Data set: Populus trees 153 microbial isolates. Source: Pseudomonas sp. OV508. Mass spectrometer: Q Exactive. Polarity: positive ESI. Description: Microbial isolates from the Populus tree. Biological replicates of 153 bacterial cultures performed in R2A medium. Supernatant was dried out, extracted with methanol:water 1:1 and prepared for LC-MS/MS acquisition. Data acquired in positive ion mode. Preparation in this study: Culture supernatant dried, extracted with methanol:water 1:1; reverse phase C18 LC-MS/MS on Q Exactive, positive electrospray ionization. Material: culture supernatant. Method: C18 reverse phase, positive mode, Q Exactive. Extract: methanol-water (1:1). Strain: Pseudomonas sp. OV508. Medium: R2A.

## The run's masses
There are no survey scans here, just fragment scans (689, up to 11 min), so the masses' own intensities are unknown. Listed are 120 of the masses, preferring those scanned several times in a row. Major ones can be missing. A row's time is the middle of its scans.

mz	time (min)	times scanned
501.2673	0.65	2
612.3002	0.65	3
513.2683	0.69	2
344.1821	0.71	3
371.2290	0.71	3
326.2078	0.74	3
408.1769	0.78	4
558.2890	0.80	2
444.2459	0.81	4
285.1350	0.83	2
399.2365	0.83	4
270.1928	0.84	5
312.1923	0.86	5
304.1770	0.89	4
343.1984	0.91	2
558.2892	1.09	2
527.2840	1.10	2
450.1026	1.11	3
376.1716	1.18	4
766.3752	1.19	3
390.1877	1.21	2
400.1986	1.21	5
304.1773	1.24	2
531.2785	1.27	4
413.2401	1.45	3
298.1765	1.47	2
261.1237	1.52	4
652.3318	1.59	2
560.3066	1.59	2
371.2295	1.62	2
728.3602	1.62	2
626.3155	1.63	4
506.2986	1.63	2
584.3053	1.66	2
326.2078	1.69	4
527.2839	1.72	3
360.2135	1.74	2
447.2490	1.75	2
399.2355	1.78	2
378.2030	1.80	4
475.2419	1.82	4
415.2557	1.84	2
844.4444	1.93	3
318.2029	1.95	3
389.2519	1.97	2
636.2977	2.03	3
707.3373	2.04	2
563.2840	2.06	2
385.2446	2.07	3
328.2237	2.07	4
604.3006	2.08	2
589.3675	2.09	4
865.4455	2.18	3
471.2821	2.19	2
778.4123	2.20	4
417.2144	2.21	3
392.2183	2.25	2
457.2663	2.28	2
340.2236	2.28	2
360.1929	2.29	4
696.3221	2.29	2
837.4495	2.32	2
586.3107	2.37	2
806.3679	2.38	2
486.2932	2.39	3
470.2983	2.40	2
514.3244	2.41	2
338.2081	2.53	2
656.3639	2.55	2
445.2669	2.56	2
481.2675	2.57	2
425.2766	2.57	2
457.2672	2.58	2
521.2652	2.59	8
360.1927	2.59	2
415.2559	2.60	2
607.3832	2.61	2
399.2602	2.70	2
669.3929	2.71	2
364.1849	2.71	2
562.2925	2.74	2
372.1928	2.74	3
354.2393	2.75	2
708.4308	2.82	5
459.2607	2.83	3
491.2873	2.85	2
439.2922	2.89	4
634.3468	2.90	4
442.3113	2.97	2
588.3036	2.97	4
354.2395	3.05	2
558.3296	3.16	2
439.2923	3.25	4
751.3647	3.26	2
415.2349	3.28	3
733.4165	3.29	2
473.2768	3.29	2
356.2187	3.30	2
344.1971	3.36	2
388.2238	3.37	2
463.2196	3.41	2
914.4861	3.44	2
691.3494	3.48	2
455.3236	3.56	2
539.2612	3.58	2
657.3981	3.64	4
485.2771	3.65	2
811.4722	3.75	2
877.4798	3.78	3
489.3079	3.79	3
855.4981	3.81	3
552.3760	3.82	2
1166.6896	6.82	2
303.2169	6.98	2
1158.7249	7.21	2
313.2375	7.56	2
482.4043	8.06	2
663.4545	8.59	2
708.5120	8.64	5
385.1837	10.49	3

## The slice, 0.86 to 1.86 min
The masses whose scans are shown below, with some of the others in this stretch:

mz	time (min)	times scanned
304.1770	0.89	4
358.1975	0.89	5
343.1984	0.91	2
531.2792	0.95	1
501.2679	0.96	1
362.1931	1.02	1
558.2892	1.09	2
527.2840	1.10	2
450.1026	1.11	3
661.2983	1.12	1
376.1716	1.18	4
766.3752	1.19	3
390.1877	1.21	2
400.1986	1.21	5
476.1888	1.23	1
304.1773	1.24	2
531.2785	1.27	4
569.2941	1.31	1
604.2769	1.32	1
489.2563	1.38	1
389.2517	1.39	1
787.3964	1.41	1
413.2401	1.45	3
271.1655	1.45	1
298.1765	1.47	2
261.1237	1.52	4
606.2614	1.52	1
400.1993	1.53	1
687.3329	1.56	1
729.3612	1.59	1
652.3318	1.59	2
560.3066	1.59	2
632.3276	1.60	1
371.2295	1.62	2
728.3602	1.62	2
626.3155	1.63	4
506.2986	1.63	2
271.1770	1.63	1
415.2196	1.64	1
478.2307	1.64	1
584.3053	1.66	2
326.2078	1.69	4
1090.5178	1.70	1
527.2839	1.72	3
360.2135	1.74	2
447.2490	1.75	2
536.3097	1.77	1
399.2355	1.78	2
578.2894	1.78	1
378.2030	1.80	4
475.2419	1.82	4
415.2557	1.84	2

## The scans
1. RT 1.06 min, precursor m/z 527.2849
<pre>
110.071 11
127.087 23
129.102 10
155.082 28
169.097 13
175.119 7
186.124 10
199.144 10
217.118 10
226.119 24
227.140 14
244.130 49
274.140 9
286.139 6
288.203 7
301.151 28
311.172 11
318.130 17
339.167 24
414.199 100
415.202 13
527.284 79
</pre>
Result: Low-mass fragments fit 169.097 C8H13N2O2+, 155.082 C7H11N2O2+, 127.087 C6H11N2O+, 110.071 C5H8N3+.

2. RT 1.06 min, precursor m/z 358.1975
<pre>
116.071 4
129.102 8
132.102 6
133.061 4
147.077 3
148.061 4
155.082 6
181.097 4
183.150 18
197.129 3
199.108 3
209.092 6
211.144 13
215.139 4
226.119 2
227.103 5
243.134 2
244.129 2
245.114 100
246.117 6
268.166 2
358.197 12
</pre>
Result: [M+H]+ of C16H27N3O6; a weak lead is Ile-Pro-Glu, CCC(C)C(N)C(=O)N1CCCC1C(=O)NC(CCC(=O)O)C(=O)O or something close to it.
Chance of each structure for C16H27N3O6 [M+H]+:
16% Ile-Pro-Glu, CCC(C)C(N)C(=O)N1CCCC1C(=O)NC(CCC(=O)O)C(=O)O
10% Leu-Pro-Glu, CC(C)CC(N)C(=O)N1CCCC1C(=O)NC(CCC(=O)O)C(=O)O
74% none of these
Peak assignments:
132.102: C6H14NO2+
133.061: C4H9N2O3+
155.082: C7H11N2O2+
183.150: C10H19N2O+
209.092: C10H13N2O3+
211.144: C11H19N2O2+
227.103: C10H15N2O4+
245.114: C10H17N2O5+
358.197: C16H28N3O6+ (precursor)

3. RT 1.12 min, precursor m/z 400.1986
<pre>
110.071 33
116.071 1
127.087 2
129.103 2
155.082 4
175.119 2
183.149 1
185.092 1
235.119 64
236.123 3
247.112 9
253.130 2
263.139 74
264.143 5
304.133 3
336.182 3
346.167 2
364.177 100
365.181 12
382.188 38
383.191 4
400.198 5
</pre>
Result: [M+H]+ of C20H25N5O4; a weak lead is NC(Cc1cnc[nH]1)C(=O)N1CCCC1C(=O)NC(Cc1ccccc1)C(=O)O or something close to it. Class: Polypeptides.
Peak assignments:
110.071: C5H8N3+
235.119: C11H15N4O2+
263.139: C14H19N2O3+
364.177: C20H22N5O2+ loss of 2 H2O
382.188: C20H24N5O3+ loss of H2O
400.198: C20H26N5O4+ (precursor)

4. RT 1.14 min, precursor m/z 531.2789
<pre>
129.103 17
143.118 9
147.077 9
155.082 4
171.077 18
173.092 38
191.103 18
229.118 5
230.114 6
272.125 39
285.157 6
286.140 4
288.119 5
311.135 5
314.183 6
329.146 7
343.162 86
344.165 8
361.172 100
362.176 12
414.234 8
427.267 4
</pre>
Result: C22H39N6O9+; most likely C22H38N6O9 as [M+H]+. No structure assigned.
Peak assignments:
143.118: C7H15N2O+
147.077: C5H11N2O3+
155.082: C7H11N2O2+
171.077: C7H11N2O3+
173.092: C7H13N2O3+
191.103: C7H15N2O4+
229.118: C10H17N2O4+
230.114: C9H16N3O4+
272.125: C11H18N3O5+
285.157: C12H21N4O4+
286.140: C12H20N3O5+
288.119: C11H18N3O6+
311.135: C13H19N4O5+
314.183: C13H24N5O4+
329.146: C13H21N4O6+
343.162: C14H23N4O6+
361.172: C14H25N4O7+
414.234: C18H32N5O6+

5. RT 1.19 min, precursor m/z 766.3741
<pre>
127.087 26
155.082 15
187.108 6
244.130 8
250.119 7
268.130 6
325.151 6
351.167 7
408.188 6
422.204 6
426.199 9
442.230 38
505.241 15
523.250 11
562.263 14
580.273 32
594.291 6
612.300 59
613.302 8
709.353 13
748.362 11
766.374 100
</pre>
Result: Tentative composition C33H52N9O12+.
Peak assignments:
127.087: C6H11N2O+
155.082: C7H11N2O2+
187.108: C8H15N2O3+
244.130: C10H18N3O4+
250.119: C12H16N3O3+
268.130: C12H18N3O4+
580.273: C25H38N7O9+
709.353: C31H49N8O11+ loss of C2H3NO
748.362: C33H50N9O11+ loss of H2O
766.374: C33H52N9O12+ (precursor)

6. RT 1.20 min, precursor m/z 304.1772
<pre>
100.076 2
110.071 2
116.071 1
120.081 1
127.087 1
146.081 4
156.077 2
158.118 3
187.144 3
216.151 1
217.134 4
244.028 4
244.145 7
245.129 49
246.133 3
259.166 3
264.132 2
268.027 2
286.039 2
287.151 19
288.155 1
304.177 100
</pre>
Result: [M+H]+ of C15H21N5O2; a weak lead is N=C(N)NCCCC1NC(=O)C(Cc2ccccc2)NC1=O or something close to it. Class: Carboxylic acids and derivatives.
Peak assignments:
100.076: C5H10NO+
156.077: C6H10N3O2+
158.118: C8H16NO2+
187.144: C9H19N2O2+
217.134: C13H17N2O+ loss of C2H5N3O
244.145: C14H18N3O+ loss of CH4N2O
245.129: C14H17N2O2+ loss of CH5N3
287.151: C15H19N4O2+ loss of NH3
304.177: C15H22N5O2+ (precursor)

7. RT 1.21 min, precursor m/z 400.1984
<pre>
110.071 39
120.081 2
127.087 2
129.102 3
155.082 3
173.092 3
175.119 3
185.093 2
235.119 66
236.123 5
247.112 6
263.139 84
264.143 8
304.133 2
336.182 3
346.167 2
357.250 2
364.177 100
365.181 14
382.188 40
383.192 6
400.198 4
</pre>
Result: [M+H]+ of C20H25N5O4; a weak lead is NC(Cc1cnc[nH]1)C(=O)N1CCCC1C(=O)NC(Cc1ccccc1)C(=O)O or something close to it. Class: Polypeptides.
Peak assignments:
110.071: C5H8N3+
235.119: C11H15N4O2+
263.139: C14H19N2O3+
364.177: C20H22N5O2+ loss of 2 H2O
382.188: C20H24N5O3+ loss of H2O
400.198: C20H26N5O4+ (precursor)

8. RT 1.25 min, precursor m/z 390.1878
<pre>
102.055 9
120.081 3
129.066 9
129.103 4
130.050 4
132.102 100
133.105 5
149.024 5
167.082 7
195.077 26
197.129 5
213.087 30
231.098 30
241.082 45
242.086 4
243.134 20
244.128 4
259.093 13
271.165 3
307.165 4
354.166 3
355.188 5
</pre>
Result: [M+H]+ of C16H27N3O8; a weak lead is Glu-Ile-Glu, CCC(C)C(NC(=O)C(N)CCC(=O)O)C(=O)NC(CCC(=O)O)C(=O)O or something close to it.
Peak assignments:
102.055: C4H8NO2+
129.066: C5H9N2O2+
130.050: C5H8NO3+
132.102: C6H14NO2+
149.024: C8H5O3+
167.082: C8H11N2O2+
195.077: C9H11N2O3+
197.129: C10H17N2O2+
213.087: C9H13N2O4+
231.098: C9H15N2O5+
241.082: C10H13N2O5+
243.134: C11H19N2O4+
259.093: C10H15N2O6+

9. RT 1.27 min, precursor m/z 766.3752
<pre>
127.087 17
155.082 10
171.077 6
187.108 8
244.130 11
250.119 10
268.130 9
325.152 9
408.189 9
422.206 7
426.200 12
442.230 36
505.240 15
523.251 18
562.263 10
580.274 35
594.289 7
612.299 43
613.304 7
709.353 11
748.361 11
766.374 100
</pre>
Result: Tentative composition C33H52N9O12+.
Peak assignments:
127.087: C6H11N2O+
155.082: C7H11N2O2+
171.077: C7H11N2O3+
187.108: C8H15N2O3+
250.119: C12H16N3O3+
612.299: C26H42N7O10+
709.353: C31H49N8O11+ loss of C2H3NO
748.361: C33H50N9O11+ loss of H2O
766.374: C33H52N9O12+ (precursor)

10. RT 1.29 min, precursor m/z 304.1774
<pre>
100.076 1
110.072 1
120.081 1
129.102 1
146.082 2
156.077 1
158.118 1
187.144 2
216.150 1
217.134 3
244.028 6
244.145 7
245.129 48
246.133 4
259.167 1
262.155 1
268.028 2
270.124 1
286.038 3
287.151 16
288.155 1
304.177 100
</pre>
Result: [M+H]+ of C15H21N5O2; a weak lead is N=C(N)NCCCC1NC(=O)C(Cc2ccccc2)NC1=O or something close to it. Class: Carboxylic acids and derivatives.
Peak assignments:
217.134: C13H17N2O+ loss of C2H5N3O
244.145: C14H18N3O+ loss of CH4N2O
245.129: C14H17N2O2+ loss of CH5N3
287.151: C15H19N4O2+ loss of NH3
304.177: C15H22N5O2+ (precursor)

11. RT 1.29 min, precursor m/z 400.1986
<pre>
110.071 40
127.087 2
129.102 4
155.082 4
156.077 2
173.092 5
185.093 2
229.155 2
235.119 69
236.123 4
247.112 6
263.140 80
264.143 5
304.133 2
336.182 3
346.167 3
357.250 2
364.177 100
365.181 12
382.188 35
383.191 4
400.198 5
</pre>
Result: [M+H]+ of C20H25N5O4; a weak lead is NC(Cc1cnc[nH]1)C(=O)N1CCCC1C(=O)NC(Cc1ccccc1)C(=O)O or something close to it. Class: Polypeptides.
Peak assignments:
110.071: C5H8N3+
173.092: C7H13N2O3+
235.119: C11H15N4O2+
263.140: C14H19N2O3+
364.177: C20H22N5O2+ loss of 2 H2O
382.188: C20H24N5O3+ loss of H2O
400.198: C20H26N5O4+ (precursor)

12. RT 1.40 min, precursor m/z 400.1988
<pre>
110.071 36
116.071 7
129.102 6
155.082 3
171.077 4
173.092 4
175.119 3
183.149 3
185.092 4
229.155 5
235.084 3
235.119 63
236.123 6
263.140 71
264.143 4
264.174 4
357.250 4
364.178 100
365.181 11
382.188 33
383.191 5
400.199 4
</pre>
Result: [M+H]+ of C20H25N5O4; a weak lead is NC(Cc1cnc[nH]1)C(=O)N1CCCC1C(=O)NC(Cc1ccccc1)C(=O)O or something close to it. Class: Polypeptides.
Peak assignments:
110.071: C5H8N3+
116.071: C5H10NO2+
173.092: C7H13N2O3+
185.092: C8H13N2O3+
229.155: C11H21N2O3+
235.119: C11H15N4O2+
263.140: C14H19N2O3+
364.178: C20H22N5O2+ loss of 2 H2O
382.188: C20H24N5O3+ loss of H2O
400.199: C20H26N5O4+ (precursor)

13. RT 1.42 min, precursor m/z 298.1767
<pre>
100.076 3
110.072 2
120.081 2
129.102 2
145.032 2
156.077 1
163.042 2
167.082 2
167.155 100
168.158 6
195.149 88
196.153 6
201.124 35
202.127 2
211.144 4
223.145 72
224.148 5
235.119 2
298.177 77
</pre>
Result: Tentative composition C14H24N3O4+.
Peak assignments:
167.155: C10H19N2+
195.149: C11H19N2O+
201.124: C9H17N2O3+ loss of C5H7NO
211.144: C11H19N2O2+ loss of C3H5NO2
223.145: C12H19N2O2+ loss of C2H5NO2
298.177: C14H24N3O4+ (precursor)

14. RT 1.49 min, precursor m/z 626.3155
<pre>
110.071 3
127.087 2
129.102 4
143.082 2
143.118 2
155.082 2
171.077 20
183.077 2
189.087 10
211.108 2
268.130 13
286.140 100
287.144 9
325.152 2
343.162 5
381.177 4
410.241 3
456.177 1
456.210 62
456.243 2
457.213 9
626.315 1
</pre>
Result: Tentative composition C27H44N7O10+.
Peak assignments:
171.077: C7H11N2O3+
189.087: C7H13N2O4+
343.162: C14H23N4O6+
456.210: C19H30N5O8+
626.315: C27H44N7O10+ (precursor)

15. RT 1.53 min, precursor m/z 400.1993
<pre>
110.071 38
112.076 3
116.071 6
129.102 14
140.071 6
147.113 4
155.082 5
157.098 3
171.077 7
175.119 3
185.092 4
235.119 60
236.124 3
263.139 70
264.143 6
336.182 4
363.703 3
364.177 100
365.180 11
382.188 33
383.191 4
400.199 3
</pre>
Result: [M+H]+ of C20H25N5O4; a weak lead is NC(Cc1cnc[nH]1)C(=O)N1CCCC1C(=O)NC(Cc1ccccc1)C(=O)O or something close to it. Class: Polypeptides.
Peak assignments:
110.071: C5H8N3+
116.071: C5H10NO2+
140.071: C7H10NO2+
155.082: C7H11N2O2+
171.077: C7H11N2O3+
235.119: C11H15N4O2+
263.139: C14H19N2O3+
364.177: C20H22N5O2+ loss of 2 H2O
382.188: C20H24N5O3+ loss of H2O
400.199: C20H26N5O4+ (precursor)

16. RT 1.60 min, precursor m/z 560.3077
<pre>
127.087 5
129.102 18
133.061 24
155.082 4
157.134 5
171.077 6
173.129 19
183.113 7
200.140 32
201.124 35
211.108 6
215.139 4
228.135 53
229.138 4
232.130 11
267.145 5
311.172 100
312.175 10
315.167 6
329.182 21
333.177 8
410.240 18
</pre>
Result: Tentative composition C28H42N5O7+. This spectrum alone may not be enough to confirm it.
Peak assignments:
127.087: C6H11N2O+
133.061: C4H9N2O3+
155.082: C7H11N2O2+
157.134: C8H17N2O+
171.077: C7H11N2O3+
173.129: C8H17N2O2+
183.113: C9H15N2O2+
200.140: C9H18N3O2+
201.124: C9H17N2O3+
211.108: C10H15N2O3+
215.139: C10H19N2O3+
228.135: C10H18N3O3+
232.130: C9H18N3O4+
311.172: C14H23N4O4+
315.167: C13H23N4O5+
329.182: C14H25N4O5+
333.177: C13H25N4O6+
410.240: C19H32N5O5+

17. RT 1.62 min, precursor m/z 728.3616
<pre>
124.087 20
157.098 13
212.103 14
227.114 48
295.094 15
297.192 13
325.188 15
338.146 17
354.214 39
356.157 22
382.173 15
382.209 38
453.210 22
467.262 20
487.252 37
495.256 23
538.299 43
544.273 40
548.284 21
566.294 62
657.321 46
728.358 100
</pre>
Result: Low-mass fragments fit 157.098 C7H13N2O2+, 124.087 C6H10N3+.

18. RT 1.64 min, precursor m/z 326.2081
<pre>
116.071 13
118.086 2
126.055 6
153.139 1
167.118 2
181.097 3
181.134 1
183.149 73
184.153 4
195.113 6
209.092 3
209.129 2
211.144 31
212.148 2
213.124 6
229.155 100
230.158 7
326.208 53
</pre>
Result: C16H28N3O4+; most likely C16H27N3O4 as [M+H]+. No structure assigned. Class: Polypeptides.
Chance of each structure for C16H27N3O4 [M+H]+:
20% Pro-Ile-Pro, CCC(C)C(NC(=O)C1CCCN1)C(=O)N1CCCC1C(=O)O
11% Pro-Pro-Ile, CCC(C)C(NC(=O)C1CCCN1C(=O)C1CCCN1)C(=O)O
8% Pro-Leu-Pro, CC(C)CC(NC(=O)C1CCCN1)C(=O)N1CCCC1C(=O)O
5% Pro-Pro-Leu, CC(C)CC(NC(=O)C1CCCN1C(=O)C1CCCN1)C(=O)O
56% none of these
Peak assignments:
116.071: C5H10NO2+
126.055: C6H8NO2+
183.149: C10H19N2O+
195.113: C10H15N2O2+
211.144: C11H19N2O2+
213.124: C10H17N2O3+
229.155: C11H21N2O3+ loss of C5H7NO
326.208: C16H28N3O4+ (precursor)

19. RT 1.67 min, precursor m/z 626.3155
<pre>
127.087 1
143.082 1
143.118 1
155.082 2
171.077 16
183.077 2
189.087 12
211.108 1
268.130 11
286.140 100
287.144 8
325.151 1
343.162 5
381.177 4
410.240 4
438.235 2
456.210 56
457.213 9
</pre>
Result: Tentative composition C27H44N7O10+.
Peak assignments:
171.077: C7H11N2O3+
189.087: C7H13N2O4+
268.130: C12H18N3O4+
286.140: C12H20N3O5+
343.162: C14H23N4O6+
456.210: C19H30N5O8+

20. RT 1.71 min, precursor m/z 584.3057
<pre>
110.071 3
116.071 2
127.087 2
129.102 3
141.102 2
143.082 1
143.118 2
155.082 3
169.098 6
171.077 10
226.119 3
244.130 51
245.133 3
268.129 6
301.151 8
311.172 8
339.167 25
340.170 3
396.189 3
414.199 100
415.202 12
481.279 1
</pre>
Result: Tentative composition C25H42N7O9+.
Peak assignments:
169.098: C8H13N2O2+
171.077: C7H11N2O3+
244.130: C10H18N3O4+
268.129: C12H18N3O4+
301.151: C12H21N4O5+
311.172: C14H23N4O4+
339.167: C15H23N4O5+
414.199: C17H28N5O7+

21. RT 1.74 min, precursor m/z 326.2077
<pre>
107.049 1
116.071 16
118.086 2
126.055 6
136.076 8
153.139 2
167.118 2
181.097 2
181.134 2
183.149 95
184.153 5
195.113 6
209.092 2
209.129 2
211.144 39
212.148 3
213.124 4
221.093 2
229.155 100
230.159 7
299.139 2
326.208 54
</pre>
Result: C16H28N3O4+; most likely C16H27N3O4 as [M+H]+. No structure assigned. Class: Polypeptides.
Chance of each structure for C16H27N3O4 [M+H]+:
20% Pro-Ile-Pro, CCC(C)C(NC(=O)C1CCCN1)C(=O)N1CCCC1C(=O)O
11% Pro-Pro-Ile, CCC(C)C(NC(=O)C1CCCN1C(=O)C1CCCN1)C(=O)O
8% Pro-Leu-Pro, CC(C)CC(NC(=O)C1CCCN1)C(=O)N1CCCC1C(=O)O
5% Pro-Pro-Leu, CC(C)CC(NC(=O)C1CCCN1C(=O)C1CCCN1)C(=O)O
56% none of these
Peak assignments:
116.071: C5H10NO2+
126.055: C6H8NO2+
136.076: C8H10NO+
183.149: C10H19N2O+
195.113: C10H15N2O2+
211.144: C11H19N2O2+
213.124: C10H17N2O3+
229.155: C11H21N2O3+ loss of C5H7NO
326.208: C16H28N3O4+ (precursor)

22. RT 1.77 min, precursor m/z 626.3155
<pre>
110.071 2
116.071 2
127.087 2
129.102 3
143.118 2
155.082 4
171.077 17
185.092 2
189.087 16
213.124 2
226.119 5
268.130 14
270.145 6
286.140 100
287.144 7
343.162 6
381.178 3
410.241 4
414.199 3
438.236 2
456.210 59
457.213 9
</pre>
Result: Tentative composition C27H44N7O10+.
Peak assignments:
155.082: C7H11N2O2+
171.077: C7H11N2O3+
189.087: C7H13N2O4+
226.119: C10H16N3O3+
268.130: C12H18N3O4+
343.162: C14H23N4O6+
456.210: C19H30N5O8+

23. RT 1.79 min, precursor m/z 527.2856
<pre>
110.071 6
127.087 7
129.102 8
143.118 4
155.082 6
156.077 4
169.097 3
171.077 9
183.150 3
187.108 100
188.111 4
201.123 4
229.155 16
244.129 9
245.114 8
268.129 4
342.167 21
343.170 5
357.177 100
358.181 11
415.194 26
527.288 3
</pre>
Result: Low-mass fragments fit 171.077 C7H11N2O3+, 155.082 C7H11N2O2+, 127.087 C6H11N2O+, 110.071 C5H8N3+.

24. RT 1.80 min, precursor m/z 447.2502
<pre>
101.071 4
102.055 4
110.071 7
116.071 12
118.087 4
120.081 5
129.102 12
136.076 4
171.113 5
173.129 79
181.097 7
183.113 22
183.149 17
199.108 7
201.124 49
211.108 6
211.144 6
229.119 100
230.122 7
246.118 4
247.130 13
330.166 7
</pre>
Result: Low-mass fragments fit 173.129 C8H17N2O2+, 116.071 C5H10NO2+, 110.071 C5H8N3+. Tentative formulas, best first: C24H35N2O6+, score 0.12.

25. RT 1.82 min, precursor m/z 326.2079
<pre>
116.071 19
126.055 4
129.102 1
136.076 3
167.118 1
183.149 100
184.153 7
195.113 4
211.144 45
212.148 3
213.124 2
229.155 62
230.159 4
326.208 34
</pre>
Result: C16H28N3O4+; most likely C16H27N3O4 as [M+H]+. No structure assigned. Class: Polypeptides.
Chance of each structure for C16H27N3O4 [M+H]+:
20% Pro-Ile-Pro, CCC(C)C(NC(=O)C1CCCN1)C(=O)N1CCCC1C(=O)O
11% Pro-Pro-Ile, CCC(C)C(NC(=O)C1CCCN1C(=O)C1CCCN1)C(=O)O
8% Pro-Leu-Pro, CC(C)CC(NC(=O)C1CCCN1)C(=O)N1CCCC1C(=O)O
5% Pro-Pro-Leu, CC(C)CC(NC(=O)C1CCCN1C(=O)C1CCCN1)C(=O)O
56% none of these
Peak assignments:
116.071: C5H10NO2+
183.149: C10H19N2O+
211.144: C11H19N2O2+
229.155: C11H21N2O3+ loss of C5H7NO
326.208: C16H28N3O4+ (precursor)

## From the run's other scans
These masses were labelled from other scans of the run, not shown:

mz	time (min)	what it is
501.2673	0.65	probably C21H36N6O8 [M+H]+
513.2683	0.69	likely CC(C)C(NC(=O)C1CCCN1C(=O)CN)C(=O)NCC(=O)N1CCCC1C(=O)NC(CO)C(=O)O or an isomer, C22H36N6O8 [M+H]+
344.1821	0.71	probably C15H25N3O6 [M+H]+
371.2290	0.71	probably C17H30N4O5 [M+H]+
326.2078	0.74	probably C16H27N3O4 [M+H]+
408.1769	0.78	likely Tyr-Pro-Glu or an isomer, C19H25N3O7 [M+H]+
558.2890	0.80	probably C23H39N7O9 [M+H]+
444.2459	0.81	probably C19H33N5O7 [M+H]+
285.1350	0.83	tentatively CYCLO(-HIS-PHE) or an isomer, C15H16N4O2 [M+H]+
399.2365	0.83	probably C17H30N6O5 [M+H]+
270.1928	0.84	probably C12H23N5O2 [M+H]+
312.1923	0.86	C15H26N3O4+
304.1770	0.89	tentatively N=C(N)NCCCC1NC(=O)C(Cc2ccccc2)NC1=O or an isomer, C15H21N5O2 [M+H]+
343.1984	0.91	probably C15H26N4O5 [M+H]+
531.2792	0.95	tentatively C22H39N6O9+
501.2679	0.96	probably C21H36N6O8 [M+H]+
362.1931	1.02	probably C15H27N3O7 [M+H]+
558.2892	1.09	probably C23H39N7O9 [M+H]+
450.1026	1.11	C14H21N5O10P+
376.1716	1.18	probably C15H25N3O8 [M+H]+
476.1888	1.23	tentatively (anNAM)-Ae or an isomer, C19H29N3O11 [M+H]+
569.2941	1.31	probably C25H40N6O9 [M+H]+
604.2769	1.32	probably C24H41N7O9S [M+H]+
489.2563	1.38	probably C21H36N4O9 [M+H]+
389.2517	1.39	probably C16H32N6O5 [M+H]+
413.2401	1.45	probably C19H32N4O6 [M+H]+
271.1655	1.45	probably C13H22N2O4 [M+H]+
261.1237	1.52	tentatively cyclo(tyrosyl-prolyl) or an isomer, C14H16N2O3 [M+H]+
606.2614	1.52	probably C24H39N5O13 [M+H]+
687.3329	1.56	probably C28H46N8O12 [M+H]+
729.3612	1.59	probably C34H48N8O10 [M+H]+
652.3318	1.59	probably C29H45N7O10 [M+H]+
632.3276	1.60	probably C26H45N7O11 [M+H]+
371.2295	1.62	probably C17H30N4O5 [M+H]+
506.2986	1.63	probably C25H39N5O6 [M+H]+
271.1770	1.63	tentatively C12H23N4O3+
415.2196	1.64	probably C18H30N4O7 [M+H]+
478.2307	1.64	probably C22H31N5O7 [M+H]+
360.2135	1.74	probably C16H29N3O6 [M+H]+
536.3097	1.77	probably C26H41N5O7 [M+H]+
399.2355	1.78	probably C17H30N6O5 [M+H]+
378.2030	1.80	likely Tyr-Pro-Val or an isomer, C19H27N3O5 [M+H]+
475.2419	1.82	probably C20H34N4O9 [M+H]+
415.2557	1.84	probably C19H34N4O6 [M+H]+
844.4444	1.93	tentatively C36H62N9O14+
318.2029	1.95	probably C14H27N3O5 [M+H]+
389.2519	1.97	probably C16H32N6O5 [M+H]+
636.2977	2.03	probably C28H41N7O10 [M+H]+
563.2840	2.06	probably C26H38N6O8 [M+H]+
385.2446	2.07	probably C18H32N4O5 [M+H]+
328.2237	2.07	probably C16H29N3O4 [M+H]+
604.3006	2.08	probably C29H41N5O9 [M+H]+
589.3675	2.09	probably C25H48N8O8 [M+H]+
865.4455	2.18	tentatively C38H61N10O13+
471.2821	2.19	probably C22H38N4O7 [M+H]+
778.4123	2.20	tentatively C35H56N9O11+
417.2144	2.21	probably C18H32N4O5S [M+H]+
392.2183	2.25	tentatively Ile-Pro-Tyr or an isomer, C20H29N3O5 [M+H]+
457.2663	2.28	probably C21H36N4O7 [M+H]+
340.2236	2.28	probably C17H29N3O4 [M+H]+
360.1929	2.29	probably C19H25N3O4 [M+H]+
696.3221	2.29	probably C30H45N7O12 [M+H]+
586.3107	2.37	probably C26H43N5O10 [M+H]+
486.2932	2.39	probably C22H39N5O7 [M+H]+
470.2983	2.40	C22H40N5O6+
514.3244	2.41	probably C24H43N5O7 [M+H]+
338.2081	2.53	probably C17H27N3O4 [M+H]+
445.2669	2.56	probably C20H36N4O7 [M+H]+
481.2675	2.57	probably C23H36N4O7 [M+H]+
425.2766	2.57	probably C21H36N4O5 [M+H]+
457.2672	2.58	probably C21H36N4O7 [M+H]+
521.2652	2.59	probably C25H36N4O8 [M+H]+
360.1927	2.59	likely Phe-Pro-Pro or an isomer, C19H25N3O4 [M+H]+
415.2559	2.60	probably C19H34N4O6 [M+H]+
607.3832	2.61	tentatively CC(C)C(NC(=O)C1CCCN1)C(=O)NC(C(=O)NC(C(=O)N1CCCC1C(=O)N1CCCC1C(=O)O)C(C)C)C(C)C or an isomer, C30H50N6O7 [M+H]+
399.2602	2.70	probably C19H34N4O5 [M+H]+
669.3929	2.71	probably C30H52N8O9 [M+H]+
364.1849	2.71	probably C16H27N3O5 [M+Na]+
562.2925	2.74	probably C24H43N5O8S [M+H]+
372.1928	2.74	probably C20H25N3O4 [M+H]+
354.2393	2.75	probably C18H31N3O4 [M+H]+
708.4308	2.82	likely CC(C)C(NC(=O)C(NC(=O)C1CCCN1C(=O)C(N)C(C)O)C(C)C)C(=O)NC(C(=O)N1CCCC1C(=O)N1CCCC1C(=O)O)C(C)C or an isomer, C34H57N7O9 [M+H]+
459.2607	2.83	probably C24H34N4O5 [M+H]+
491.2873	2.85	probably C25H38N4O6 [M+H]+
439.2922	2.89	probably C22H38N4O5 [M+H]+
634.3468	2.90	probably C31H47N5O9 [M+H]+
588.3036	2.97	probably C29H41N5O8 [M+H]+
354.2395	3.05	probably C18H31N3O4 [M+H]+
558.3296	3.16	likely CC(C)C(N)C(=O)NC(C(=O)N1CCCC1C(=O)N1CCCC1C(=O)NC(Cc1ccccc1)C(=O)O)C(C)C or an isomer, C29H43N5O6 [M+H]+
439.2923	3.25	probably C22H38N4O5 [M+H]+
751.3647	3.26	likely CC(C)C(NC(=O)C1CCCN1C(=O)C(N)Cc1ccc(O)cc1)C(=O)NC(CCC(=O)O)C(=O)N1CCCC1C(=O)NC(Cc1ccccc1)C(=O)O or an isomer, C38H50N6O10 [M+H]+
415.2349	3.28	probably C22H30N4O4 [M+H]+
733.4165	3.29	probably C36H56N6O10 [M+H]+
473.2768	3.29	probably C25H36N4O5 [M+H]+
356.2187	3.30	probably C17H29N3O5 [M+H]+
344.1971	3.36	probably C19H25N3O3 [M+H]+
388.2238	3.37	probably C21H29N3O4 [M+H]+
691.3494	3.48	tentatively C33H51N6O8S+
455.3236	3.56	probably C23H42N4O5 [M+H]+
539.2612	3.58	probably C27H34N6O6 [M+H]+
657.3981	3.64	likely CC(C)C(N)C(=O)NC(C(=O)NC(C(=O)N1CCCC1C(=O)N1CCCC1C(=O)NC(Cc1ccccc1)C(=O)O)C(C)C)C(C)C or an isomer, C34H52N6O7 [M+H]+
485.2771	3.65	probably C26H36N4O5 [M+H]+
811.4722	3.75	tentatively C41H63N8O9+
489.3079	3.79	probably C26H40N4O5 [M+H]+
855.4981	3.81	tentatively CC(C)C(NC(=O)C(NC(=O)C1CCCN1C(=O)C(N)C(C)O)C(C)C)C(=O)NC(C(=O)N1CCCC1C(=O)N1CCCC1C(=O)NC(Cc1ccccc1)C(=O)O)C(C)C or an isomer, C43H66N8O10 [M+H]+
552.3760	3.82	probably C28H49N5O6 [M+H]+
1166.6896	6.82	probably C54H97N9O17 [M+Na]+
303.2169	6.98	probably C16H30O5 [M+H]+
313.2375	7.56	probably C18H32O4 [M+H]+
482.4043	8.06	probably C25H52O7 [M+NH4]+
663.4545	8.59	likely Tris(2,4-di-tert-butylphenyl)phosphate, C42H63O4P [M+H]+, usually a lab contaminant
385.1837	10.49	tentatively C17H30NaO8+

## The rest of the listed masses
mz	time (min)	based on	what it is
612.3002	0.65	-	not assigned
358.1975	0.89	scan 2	tentatively Ile-Pro-Glu or an isomer, C16H27N3O6 [M+H]+
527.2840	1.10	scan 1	not assigned
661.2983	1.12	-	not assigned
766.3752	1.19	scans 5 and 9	tentatively C33H52N9O12+
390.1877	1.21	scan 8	tentatively Glu-Ile-Glu or an isomer, C16H27N3O8 [M+H]+
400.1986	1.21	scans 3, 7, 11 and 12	tentatively NC(Cc1cnc[nH]1)C(=O)N1CCCC1C(=O)NC(Cc1ccccc1)C(=O)O or an isomer, C20H25N5O4 [M+H]+
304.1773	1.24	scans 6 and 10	tentatively N=C(N)NCCCC1NC(=O)C(Cc2ccccc2)NC1=O or an isomer, C15H21N5O2 [M+H]+
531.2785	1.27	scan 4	probably C22H38N6O9 [M+H]+
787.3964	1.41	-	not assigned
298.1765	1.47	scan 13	tentatively C14H24N3O4+
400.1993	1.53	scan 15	tentatively NC(Cc1cnc[nH]1)C(=O)N1CCCC1C(=O)NC(Cc1ccccc1)C(=O)O or an isomer, C20H25N5O4 [M+H]+
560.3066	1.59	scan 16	tentatively C28H42N5O7+
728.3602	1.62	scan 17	not assigned
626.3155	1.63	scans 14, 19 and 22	tentatively C27H44N7O10+
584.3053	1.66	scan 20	tentatively C25H42N7O9+
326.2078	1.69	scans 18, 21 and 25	probably C16H27N3O4 [M+H]+
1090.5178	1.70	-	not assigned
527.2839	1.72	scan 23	not assigned
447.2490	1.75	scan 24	not assigned
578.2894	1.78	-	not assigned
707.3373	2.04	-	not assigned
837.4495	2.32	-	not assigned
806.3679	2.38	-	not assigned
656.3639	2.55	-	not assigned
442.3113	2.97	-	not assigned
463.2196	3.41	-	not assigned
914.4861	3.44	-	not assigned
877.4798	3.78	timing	probably [M+Na]+ of the molecule that gives 855.4981 (C43H66N8O10)
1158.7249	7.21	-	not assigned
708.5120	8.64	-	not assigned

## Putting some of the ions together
- At 3.81 min, 2 masses probably come from one molecule, tentatively CC(C)C(NC(=O)C(NC(=O)C1CCCN1C(=O)C(N)C(C)O)C(C)C)C(=O)NC(C(=O)N1CCCC1C(=O)N1CCCC1C(=O)NC(Cc1ccccc1)C(=O)O)C(C)C or an isomer (C43H66N8O10): 855.4981 [M+H]+ and 877.4798 [M+Na]+.